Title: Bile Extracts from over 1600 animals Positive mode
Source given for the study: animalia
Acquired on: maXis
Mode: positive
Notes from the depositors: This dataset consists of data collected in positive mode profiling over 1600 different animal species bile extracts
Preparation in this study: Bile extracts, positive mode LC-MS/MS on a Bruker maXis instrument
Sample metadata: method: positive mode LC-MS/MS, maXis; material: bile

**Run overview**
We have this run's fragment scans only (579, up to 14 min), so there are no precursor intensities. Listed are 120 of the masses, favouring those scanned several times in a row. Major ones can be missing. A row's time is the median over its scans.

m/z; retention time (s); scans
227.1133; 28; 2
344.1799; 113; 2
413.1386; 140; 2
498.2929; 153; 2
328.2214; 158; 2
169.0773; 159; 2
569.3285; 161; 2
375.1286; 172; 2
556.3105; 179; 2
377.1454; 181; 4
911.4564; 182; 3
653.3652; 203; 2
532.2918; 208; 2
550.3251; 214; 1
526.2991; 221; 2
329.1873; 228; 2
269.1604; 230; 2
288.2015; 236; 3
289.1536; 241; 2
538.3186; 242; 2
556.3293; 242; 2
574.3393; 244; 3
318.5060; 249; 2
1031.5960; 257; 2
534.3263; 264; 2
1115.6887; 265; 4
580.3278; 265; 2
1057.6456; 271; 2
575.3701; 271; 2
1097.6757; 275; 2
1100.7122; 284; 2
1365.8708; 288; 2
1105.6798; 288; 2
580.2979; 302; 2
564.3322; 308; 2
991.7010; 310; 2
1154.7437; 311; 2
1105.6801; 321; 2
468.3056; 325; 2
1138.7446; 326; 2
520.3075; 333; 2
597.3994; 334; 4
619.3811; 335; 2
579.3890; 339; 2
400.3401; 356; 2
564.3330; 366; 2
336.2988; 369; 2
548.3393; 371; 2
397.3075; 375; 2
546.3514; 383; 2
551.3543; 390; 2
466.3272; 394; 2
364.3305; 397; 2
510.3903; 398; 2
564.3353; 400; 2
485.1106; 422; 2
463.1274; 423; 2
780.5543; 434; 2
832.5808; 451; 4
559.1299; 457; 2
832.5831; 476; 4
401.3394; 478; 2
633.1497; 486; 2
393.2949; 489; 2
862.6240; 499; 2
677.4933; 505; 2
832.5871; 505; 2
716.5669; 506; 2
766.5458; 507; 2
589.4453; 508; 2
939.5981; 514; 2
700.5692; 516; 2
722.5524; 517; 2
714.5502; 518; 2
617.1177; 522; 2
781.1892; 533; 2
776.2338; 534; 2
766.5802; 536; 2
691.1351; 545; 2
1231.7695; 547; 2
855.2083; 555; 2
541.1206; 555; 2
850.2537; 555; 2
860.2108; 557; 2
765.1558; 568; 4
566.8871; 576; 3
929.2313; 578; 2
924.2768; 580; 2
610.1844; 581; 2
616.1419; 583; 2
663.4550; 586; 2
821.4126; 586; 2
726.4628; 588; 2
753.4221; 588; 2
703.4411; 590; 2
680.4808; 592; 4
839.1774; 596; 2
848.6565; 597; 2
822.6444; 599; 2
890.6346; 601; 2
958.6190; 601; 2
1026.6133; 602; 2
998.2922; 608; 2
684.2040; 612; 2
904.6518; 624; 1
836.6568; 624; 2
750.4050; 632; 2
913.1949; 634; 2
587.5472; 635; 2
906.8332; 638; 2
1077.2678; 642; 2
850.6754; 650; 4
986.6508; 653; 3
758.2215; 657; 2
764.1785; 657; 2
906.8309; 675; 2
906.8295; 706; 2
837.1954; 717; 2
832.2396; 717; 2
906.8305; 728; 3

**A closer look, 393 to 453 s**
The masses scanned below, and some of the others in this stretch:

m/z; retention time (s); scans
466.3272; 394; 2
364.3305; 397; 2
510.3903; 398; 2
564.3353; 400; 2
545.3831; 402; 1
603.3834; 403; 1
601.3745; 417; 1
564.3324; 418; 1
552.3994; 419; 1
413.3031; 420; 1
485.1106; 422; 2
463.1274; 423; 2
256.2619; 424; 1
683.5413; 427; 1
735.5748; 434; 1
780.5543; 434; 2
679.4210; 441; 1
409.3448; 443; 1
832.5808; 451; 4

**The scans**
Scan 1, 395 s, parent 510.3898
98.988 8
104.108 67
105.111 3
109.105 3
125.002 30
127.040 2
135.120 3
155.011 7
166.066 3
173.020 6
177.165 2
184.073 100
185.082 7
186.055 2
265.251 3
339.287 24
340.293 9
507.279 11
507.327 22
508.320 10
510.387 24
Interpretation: Probably LPC O-18:0, C26H56NO6P, as [M+H]+. (p = 0.71).
Fragment ions:
  104.108 C5H14NO+
  155.011 C3H8O5P+
  173.020 C3H10O6P+
  184.073 C5H15NO4P+
  510.387 C26H57NO6P+ precursor

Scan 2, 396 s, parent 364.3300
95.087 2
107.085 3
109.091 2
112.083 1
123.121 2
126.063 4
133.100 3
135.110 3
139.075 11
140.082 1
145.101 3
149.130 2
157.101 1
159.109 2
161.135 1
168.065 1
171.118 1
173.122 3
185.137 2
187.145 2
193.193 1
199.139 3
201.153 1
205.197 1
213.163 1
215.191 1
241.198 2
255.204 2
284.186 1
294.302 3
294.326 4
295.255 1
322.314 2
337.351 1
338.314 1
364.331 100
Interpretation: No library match. Formula: undetermined. Small ions: 95.087 C7H11+.

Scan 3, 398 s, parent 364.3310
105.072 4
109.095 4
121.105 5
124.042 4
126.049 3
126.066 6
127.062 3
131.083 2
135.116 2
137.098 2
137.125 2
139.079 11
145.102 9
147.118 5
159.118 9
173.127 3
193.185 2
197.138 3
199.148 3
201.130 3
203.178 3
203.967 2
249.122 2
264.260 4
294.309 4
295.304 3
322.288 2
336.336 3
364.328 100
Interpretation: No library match. Formula: undetermined. Precursor loses CO to 336.336, C3H6 to 322.288. Small ions: 159.118 C12H15+, 145.102 C11H13+.

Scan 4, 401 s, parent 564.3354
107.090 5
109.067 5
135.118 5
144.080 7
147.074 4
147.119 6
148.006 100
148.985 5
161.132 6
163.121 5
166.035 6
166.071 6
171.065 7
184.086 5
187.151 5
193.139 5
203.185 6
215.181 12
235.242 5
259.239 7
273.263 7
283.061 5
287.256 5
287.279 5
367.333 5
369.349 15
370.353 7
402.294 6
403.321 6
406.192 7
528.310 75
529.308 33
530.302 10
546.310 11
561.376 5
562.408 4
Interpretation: Likely formula C29H51NO6S ([M+Na]+, ion C29H51NNaO6S+). (p = 0.92). Class: Steroids and steroid derivatives. A better scan would help confirm this.
Candidates for C29H51NO6S [M+Na]+, with the chance of each:
  3alpha,7alpha-dihydroxy-5beta-cholestan-26-oyl taurine, CC(CCCC(C)C1CCC2C3C(O)CC4CC(O)CCC4(C)C3CCC12C)C(=O)NCCS(=O)(=O)O, p=0.29
  CC(CCCCCC(=O)NCCS(=O)(=O)O)C1CCC2C3CCC4CC(O)CCC4(C)C3CC(O)C12C (in silico), p=0.03
  something else, p=0.68
Fragment ions:
  109.067 C7H9O+
  135.118 C10H15+
  148.006 C4H6NO3S+
  161.132 C12H17+
  166.035 C4H8NO6+
  166.071 C5H12NO5+
  187.151 C11H23S+
  203.185 C12H27S+
  273.263 C17H37S+
  287.256 C17H35O3+
  287.279 C18H39S+

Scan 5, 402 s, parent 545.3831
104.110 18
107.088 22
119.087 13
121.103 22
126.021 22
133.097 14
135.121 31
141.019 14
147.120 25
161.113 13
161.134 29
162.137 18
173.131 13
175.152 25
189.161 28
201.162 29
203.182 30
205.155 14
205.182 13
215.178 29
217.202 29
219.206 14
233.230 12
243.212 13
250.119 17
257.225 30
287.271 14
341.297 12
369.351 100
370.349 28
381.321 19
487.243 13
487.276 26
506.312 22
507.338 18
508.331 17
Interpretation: Best ion formula, uncertain: C33H53O6+. Much of the strong signal is not assigned to this ion.

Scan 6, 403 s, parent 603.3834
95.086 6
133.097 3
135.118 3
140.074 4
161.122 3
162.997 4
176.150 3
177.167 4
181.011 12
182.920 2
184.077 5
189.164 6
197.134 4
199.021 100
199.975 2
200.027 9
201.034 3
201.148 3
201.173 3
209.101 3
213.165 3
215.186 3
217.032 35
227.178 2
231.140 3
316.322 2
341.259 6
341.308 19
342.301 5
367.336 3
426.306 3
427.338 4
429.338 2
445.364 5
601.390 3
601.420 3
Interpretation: Best ion formula, uncertain: C33H56NaO8+. (p = 0.52).
Fragment ions:
  95.086 C7H11+
  181.011 C6H6NaO5+
  199.021 C6H8NaO6+
  217.032 C6H10NaO7+
  341.308 C21H41O3+

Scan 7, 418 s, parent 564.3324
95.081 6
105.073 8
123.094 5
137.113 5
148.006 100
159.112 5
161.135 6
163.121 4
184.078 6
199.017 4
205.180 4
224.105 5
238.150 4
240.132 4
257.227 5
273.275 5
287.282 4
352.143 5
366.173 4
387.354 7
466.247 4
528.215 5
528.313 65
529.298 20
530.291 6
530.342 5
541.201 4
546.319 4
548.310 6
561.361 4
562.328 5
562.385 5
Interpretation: Tentatively 3alpha,7alpha-dihydroxy-5beta-cholestan-26-oyl taurine, CC(CCCC(C)C1CCC2C3C(O)CC4CC(O)CCC4(C)C3CCC12C)C(=O)NCCS(=O)(=O)O or a related isomer (C29H51NO6S, [M+Na]+). (p = 0.51). Class: Steroids and steroid derivatives.
Candidates for C29H51NO6S [M+Na]+, with the chance of each:
  3alpha,7alpha-dihydroxy-5beta-cholestan-26-oyl taurine, CC(CCCC(C)C1CCC2C3C(O)CC4CC(O)CCC4(C)C3CCC12C)C(=O)NCCS(=O)(=O)O, p=0.30
  something else, p=0.70
Fragment ions:
  105.073 C5H13S+
  148.006 C4H6NO3S+
  161.135 C9H21S+
  205.180 C11H25O3+
  530.342 C29H49NNaO6+ (H2S lost)
  546.319 C29H49NNaO5S+ (H2O lost)

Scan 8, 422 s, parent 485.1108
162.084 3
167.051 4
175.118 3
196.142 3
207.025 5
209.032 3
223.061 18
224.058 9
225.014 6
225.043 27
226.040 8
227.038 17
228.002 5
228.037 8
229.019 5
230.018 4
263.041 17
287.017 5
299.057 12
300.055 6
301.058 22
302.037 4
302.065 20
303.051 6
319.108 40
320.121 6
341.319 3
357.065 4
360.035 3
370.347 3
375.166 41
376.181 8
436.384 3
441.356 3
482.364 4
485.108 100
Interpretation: Ion formula C23H21F3N2NaO3S+; adduct and structure open. This ion alone may not settle the call. (p = 0.90).
Fragment ions:
  230.018 C11H4F3NNa+
  485.108 C23H21F3N2NaO3S+ precursor

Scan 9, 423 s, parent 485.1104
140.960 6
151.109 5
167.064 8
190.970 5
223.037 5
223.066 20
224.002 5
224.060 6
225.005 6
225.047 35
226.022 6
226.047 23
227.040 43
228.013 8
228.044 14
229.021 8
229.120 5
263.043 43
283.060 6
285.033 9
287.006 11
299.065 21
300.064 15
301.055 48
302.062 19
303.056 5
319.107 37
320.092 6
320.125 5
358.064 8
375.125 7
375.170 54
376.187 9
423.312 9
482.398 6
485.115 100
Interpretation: Ion formula C23H21F3N2NaO3S+; adduct and structure open. This ion alone may not settle the call. (p = 0.90).
Fragment ions:
  140.960 CHF3NaOS+
  485.115 C23H21F3N2NaO3S+ precursor

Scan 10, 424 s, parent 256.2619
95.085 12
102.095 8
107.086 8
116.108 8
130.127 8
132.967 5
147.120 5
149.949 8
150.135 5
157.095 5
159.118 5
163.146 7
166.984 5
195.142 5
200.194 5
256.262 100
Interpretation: Best ion formula, uncertain: C16H34NO+. A better scan would help confirm this.

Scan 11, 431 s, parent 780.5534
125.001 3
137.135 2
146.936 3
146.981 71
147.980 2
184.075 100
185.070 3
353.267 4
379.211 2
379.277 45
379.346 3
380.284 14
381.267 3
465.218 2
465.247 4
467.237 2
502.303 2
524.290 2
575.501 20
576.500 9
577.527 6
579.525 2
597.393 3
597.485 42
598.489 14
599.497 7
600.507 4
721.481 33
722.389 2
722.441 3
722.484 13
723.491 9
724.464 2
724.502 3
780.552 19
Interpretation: Best ion formula, uncertain: C42H80NNaO8P+. (p = 0.62). Class: Glycerophospholipids.
Fragment ions:
  146.981 C2H5NaO4P+
  577.527 C39H70NaO+
  721.481 C39H71NaO8P+ (C3H9N lost)
  723.491 C39H73NaO8P+ (C3H7N lost)
  780.552 C42H80NNaO8P+ precursor

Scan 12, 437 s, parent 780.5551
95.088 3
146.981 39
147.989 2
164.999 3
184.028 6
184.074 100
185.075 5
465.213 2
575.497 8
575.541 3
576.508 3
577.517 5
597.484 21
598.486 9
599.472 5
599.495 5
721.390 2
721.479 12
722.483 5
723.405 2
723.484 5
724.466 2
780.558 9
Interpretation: Best ion formula, uncertain: C42H80NNaO8P+. (p = 0.62). Class: Glycerophospholipids.
Fragment ions:
  146.981 C2H5NaO4P+
  721.479 C39H71NaO8P+ (C3H9N lost)
  780.558 C42H80NNaO8P+ precursor

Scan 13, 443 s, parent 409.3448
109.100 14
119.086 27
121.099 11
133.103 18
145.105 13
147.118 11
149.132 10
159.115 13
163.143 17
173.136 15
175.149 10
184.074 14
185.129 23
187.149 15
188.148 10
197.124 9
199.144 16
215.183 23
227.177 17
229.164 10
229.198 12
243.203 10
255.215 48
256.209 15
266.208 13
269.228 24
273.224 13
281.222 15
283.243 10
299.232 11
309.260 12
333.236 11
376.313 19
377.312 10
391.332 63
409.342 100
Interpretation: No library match. Formula: undetermined. Small ions: 147.118 C11H15+, 119.086 C9H11+.

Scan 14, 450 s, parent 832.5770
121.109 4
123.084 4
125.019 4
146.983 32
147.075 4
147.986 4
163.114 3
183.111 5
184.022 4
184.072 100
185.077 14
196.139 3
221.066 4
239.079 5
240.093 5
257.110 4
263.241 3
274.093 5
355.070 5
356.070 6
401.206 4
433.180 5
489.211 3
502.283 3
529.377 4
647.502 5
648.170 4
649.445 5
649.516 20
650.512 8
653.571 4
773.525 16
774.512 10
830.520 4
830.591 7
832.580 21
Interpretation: Likely formula C48H82NO8P ([M+H]+, ion C48H83NO8P+). (p = 0.76). Class: Glycerophospholipids.
Fragment ions:
  146.983 C4H4O4P+
  184.072 C5H15NO4P+
  774.512 C44H73NO8P+ (C4H10 lost)
  832.580 C48H83NO8P+ precursor

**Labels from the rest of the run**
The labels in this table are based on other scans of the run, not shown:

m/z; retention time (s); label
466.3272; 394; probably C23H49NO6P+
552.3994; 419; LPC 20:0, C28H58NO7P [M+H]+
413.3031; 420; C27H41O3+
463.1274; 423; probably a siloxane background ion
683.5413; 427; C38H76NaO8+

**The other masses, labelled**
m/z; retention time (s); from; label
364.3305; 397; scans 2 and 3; unknown
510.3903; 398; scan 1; likely LPC O-18:0, C26H56NO6P [M+H]+
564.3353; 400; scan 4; probably C29H51NO6S [M+Na]+
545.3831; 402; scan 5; tentatively C33H53O6+ (the spectrum may be mixed)
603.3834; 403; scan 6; tentatively C33H56NaO8+
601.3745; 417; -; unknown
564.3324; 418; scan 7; tentatively 3alpha,7alpha-dihydroxy-5beta-cholestan-26-oyl taurine or an isomer, C29H51NO6S [M+Na]+
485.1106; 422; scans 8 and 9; probably C23H21F3N2NaO3S+
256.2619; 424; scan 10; tentatively C16H34NO+
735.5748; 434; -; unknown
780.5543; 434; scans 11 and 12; tentatively C42H80NNaO8P+
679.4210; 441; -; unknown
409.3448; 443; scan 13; unknown
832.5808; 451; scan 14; probably C48H82NO8P [M+H]+